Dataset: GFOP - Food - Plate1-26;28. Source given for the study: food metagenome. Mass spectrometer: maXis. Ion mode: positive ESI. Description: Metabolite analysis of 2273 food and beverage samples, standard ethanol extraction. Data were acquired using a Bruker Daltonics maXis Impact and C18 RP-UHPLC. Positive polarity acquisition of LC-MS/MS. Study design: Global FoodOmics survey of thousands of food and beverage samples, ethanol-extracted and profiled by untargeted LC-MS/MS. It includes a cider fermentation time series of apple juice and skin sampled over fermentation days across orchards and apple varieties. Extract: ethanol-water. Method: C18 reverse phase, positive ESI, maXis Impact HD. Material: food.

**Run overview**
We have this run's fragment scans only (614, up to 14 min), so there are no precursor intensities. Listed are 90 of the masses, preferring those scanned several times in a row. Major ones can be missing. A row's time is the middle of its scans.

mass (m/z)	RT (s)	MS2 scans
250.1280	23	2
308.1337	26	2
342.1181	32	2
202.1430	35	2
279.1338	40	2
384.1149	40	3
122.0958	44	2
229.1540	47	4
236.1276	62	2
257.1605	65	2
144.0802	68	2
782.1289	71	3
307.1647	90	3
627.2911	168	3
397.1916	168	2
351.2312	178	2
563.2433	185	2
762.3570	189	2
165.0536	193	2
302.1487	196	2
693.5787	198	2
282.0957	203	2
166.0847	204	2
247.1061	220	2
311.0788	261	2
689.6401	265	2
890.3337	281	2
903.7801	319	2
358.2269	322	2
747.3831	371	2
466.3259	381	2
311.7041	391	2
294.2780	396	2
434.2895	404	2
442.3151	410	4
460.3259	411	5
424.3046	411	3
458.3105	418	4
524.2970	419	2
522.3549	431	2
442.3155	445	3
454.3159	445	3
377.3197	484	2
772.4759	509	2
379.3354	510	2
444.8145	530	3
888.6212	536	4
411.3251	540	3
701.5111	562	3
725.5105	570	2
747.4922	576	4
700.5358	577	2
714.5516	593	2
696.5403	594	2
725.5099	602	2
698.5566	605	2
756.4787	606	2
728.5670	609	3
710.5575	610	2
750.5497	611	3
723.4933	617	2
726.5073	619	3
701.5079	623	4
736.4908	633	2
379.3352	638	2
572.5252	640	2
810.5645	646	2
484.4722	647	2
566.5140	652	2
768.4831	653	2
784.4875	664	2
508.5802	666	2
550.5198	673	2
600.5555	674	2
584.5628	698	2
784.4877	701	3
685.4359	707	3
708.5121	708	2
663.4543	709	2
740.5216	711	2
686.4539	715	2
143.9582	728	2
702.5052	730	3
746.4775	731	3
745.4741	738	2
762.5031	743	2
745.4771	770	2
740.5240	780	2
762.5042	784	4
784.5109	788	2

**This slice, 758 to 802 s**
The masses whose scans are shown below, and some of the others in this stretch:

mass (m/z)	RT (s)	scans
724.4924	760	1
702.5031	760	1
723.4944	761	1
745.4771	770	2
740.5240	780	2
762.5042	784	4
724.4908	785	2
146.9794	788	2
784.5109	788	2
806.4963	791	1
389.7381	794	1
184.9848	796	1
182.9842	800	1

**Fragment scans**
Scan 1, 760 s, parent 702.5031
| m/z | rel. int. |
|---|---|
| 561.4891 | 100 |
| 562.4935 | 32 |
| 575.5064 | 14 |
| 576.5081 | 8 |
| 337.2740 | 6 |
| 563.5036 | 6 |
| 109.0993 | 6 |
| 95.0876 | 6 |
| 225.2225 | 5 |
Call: PE 33:2, C38H72NO8P, [M+H]+; phosphatidylethanolamine by its class-specific fragments.
Peaks: 109.0993: C8H13+; 225.2225: C15H29O+; 337.2740: C21H37O3+; 561.4891: C36H65O4+; 563.5036: C36H67O4+; 575.5064: C37H67O4+

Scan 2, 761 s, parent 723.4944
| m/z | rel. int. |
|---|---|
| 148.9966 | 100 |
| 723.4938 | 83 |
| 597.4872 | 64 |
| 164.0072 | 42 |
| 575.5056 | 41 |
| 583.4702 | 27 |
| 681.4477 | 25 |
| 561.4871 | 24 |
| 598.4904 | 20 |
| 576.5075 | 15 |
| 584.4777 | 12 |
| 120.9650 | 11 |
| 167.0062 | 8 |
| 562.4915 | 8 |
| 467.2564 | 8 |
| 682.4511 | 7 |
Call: [M+Na]+ of C39H73O8P; a weak lead is CCCCCC=CCC=CCCCCCCCC(=O)OCC(COP(=O)(O)OCC)OC(=O)CCCCCCCCCCCCCCC or something close to it.
Peaks: 148.9966: C2H7NaO4P+; 167.0062: C2H9NaO5P+; 575.5056: C37H67O4+; 681.4477: C36H67NaO8P+ loss of C3H6; 723.4938: precursor

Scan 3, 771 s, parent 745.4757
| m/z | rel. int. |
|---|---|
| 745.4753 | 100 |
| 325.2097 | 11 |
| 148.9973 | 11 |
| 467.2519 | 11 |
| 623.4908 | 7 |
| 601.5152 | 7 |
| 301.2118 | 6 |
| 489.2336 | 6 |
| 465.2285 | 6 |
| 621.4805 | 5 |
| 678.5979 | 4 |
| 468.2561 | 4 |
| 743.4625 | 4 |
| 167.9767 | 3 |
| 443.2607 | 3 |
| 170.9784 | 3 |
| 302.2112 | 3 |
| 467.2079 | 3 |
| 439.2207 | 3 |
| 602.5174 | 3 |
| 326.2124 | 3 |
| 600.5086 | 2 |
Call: Likely formula C41H71O8P ([M+Na]+, ion C41H71NaO8P+). This scan alone may not settle the call.
Peaks: 148.9973: C2H7NaO4P+; 301.2118: C18H30NaO2+; 489.2336: C25H39NaO6P+; 745.4753: precursor

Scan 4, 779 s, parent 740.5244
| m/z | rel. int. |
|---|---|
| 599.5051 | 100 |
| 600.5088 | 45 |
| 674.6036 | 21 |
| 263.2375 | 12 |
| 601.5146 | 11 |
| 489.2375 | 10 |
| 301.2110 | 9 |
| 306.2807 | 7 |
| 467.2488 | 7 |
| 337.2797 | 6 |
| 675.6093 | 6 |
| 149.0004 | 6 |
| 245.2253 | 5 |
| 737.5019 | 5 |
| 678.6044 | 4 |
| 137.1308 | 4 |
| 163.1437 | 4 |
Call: [M+H]+ of PE 36:4, C41H74NO8P (rule-based lipid annotation).
Peaks: 137.1308: C10H17+; 149.0004: C4H6O4P+; 245.2253: C18H29+; 263.2375: C18H31O+; 306.2807: C20H36NO+; 599.5051: C39H67O4+

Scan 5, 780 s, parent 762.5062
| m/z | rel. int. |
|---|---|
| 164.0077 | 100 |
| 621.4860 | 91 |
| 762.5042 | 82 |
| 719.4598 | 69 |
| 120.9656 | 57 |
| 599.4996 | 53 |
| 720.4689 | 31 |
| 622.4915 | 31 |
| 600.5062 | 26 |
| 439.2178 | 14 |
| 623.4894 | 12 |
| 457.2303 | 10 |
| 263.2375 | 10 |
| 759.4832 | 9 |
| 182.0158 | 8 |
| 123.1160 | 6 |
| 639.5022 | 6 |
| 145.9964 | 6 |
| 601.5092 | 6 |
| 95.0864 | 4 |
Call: Appears at about the same time as scan 4, and together they fit one molecule, C41H74NO8P, as [M+H]+ there and [M+Na]+ here. So this ion is probably C41H74NNaO8P+.
Peaks: 95.0864: C7H11+; 123.1160: C9H15+; 145.9964: C2H6NNaO3P+; 164.0077: C2H8NNaO4P+; 263.2375: C18H31O+; 439.2178: C21H37NaO6P+; 719.4598: C39H69NaO8P+ loss of C2H5N; 762.5042: precursor

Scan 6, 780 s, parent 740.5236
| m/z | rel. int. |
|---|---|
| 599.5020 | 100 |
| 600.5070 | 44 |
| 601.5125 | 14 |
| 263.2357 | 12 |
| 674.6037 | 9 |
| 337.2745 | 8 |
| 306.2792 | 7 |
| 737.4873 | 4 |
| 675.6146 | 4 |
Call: phosphatidylethanolamine; PE 36:4; C41H74NO8P; [M+H]+.
Peaks: 263.2357: C18H31O+; 306.2792: C20H36NO+; 337.2745: C21H37O3+; 599.5020: C39H67O4+

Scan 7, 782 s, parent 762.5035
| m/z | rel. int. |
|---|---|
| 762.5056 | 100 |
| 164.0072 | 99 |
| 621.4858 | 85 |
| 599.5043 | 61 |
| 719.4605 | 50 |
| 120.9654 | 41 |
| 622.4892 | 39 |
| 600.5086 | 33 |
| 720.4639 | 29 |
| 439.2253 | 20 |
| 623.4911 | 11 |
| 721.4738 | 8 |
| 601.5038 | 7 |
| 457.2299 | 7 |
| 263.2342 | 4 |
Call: Appears at about the same time as scan 4, and the two masses fit one molecule, C41H74NO8P, as [M+H]+ there and [M+Na]+ here. That would make the ion C41H74NNaO8P+.
Peaks: 164.0072: C2H8NNaO4P+; 719.4605: C39H69NaO8P+ loss of C2H5N; 762.5056: precursor

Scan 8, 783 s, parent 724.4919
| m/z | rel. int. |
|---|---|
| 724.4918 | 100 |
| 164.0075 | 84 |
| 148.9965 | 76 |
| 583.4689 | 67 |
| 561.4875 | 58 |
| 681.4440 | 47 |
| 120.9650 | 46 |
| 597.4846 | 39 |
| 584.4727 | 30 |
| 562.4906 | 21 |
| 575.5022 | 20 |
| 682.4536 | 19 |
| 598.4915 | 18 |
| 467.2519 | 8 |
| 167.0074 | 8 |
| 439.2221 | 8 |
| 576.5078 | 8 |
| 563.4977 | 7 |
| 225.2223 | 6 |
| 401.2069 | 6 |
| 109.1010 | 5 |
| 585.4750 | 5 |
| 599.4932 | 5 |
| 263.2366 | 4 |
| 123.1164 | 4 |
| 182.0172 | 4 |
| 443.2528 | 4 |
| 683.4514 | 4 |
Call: Likely formula C38H72NO8P ([M+Na]+, ion C38H72NNaO8P+). Class: Glycerophospholipids. This scan alone may not settle the call.
Peaks: 109.1010: C8H13+; 123.1164: C9H15+; 148.9965: C2H7NaO4P+; 164.0075: C2H8NNaO4P+; 167.0074: C2H9NaO5P+; 182.0172: C2H10NNaO5P+; 225.2223: C15H29O+; 263.2366: C18H31O+; 439.2221: C21H37NaO6P+; 467.2519: C23H41NaO6P+; 681.4440: C36H67NaO8P+ loss of C2H5N; 724.4918: precursor

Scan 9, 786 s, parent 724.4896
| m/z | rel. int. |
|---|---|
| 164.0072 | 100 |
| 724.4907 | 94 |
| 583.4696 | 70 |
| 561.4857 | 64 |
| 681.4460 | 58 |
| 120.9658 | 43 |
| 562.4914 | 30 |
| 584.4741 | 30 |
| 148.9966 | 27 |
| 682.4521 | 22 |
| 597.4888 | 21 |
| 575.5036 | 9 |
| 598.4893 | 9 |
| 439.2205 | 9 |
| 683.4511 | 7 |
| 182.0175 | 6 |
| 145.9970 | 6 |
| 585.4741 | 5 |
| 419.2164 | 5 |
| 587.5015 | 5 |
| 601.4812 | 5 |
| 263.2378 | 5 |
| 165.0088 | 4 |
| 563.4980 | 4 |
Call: Likely formula C38H72NO8P ([M+Na]+, ion C38H72NNaO8P+). Class: Glycerophospholipids.
Peaks: 145.9970: C2H6NNaO3P+; 148.9966: C2H7NaO4P+; 164.0072: C2H8NNaO4P+; 182.0175: C2H10NNaO5P+; 263.2378: C18H31O+; 439.2205: C21H37NaO6P+; 587.5015: C36H68NaO4+; 601.4812: C36H66NaO5+; 681.4460: C36H67NaO8P+ loss of C2H5N; 724.4907: precursor

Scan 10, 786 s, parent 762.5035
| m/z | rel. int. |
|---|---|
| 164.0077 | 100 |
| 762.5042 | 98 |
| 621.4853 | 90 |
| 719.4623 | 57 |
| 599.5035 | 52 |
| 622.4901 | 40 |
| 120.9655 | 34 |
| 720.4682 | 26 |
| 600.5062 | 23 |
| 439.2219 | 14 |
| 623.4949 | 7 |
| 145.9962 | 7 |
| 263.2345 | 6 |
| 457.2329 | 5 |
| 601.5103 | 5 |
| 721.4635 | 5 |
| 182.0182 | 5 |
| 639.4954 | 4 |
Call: Comes out with scan 4, and together they fit one molecule, C41H74NO8P, as [M+H]+ there and [M+Na]+ here. The ion is then C41H74NNaO8P+.
Peaks: 145.9962: C2H6NNaO3P+; 164.0077: C2H8NNaO4P+; 182.0182: C2H10NNaO5P+; 719.4623: C39H69NaO8P+ loss of C2H5N; 762.5042: precursor

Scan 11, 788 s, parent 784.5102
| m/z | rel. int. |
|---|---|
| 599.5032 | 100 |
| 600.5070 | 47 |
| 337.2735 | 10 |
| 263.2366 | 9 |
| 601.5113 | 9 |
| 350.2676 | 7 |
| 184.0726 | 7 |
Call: [M+H]+ of PS 36:4, C42H74NO10P (rule-based lipid annotation).
Peaks: 263.2366: C18H31O+; 337.2735: C21H37O3+; 350.2676: C21H36NO3+; 599.5032: C39H67O4+

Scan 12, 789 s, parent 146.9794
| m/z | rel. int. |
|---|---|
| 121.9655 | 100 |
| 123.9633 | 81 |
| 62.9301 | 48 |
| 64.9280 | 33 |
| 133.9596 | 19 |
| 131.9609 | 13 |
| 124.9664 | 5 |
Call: Reads as inorganic or metal-containing ion.

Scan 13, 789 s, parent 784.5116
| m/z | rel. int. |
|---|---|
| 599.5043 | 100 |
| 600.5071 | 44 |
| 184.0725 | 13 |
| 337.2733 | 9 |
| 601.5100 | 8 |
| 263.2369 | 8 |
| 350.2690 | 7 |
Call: [M+H]+ of PS 36:4, C42H74NO10P (rule-based lipid annotation).
Peaks: 263.2369: C18H31O+; 337.2733: C21H37O3+; 350.2690: C21H36NO3+; 599.5043: C39H67O4+

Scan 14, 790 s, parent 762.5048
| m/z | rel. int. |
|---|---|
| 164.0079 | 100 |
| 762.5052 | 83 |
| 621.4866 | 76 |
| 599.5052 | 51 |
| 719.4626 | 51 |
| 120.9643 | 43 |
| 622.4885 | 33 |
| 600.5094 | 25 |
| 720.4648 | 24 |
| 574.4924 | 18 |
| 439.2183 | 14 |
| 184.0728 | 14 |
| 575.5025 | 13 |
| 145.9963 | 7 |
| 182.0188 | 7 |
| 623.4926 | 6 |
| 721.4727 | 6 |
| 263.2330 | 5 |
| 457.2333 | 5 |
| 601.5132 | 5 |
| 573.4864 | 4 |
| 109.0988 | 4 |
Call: Elutes with scan 4, and together they fit one molecule, C41H74NO8P, as [M+H]+ there and [M+Na]+ here. That would make the ion C41H74NNaO8P+.
Peaks: 145.9963: C2H6NNaO3P+; 164.0079: C2H8NNaO4P+; 263.2330: C16H32NaO+; 599.5052: C39H67O4+; 719.4626: C39H69NaO8P+ loss of C2H5N; 762.5052: precursor

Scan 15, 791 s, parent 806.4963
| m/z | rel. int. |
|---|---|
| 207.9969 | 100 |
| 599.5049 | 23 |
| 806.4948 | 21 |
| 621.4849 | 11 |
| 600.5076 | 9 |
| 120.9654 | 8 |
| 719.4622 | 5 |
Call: Elutes with scan 11, and together they fit one molecule, C42H74NO10P, as [M+H]+ there and [M+Na]+ here. That would make the ion C42H74NNaO10P+.
Peaks: 207.9969: C3H8NNaO6P+; 599.5049: C39H67O4+; 806.4948: precursor

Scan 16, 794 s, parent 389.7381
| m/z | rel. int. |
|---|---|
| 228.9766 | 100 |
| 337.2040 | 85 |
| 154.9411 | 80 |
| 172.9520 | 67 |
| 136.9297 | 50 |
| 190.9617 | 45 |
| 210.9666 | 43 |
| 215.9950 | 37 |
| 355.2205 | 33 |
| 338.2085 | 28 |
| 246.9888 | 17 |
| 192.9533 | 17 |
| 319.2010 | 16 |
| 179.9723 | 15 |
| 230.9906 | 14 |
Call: Reads as inorganic or metal-containing ion.

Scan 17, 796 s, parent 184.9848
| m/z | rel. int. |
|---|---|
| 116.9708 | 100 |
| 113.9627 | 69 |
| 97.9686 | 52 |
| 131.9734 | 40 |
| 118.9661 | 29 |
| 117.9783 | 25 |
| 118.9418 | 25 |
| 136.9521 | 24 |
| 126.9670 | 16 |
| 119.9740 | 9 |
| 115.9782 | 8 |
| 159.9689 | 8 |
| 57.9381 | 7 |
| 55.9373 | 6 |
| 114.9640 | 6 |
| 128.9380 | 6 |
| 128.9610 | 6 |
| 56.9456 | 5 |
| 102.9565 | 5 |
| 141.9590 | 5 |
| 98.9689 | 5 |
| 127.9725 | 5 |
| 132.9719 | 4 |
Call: Reads as inorganic or metal-containing ion.

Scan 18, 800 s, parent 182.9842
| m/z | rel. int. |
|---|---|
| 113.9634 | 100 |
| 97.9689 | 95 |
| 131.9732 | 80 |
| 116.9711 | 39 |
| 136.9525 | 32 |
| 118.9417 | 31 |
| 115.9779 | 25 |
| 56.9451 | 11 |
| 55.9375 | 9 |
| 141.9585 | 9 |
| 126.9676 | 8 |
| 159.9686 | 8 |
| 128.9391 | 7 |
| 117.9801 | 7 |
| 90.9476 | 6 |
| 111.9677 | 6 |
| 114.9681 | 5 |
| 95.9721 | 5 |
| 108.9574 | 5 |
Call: Reads as inorganic or metal-containing ion.

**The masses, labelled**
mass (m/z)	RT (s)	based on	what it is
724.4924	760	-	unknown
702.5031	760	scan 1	PE 33:2, C38H72NO8P [M+H]+
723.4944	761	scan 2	tentatively CCCCCC=CCC=CCCCCCCCC(=O)OCC(COP(=O)(O)OCC)OC(=O)CCCCCCCCCCCCCCC or an isomer, C39H73O8P [M+Na]+
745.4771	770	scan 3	probably C41H71O8P [M+Na]+
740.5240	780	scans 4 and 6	PE 36:4, C41H74NO8P [M+H]+
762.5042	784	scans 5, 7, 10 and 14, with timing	probably [M+Na]+ of the molecule that gives 740.5240 (PE 36:4)
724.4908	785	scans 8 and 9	probably C38H72NO8P [M+Na]+
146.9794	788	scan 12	probably an inorganic or metal-containing ion
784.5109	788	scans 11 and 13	PS 36:4, C42H74NO10P [M+H]+
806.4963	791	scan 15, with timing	probably [M+Na]+ of the molecule that gives 784.5109 (PS 36:4)
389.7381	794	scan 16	probably an inorganic or metal-containing ion
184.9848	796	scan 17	probably an inorganic or metal-containing ion
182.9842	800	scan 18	probably an inorganic or metal-containing ion

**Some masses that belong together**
- At 780 s, 2 masses probably come from one molecule, PE 36:4 (C41H74NO8P): 740.5240 [M+H]+ and 762.5042 [M+Na]+.
- At 788 s, 2 masses probably come from one molecule, PS 36:4 (C42H74NO10P): 784.5109 [M+H]+ and 806.4963 [M+Na]+.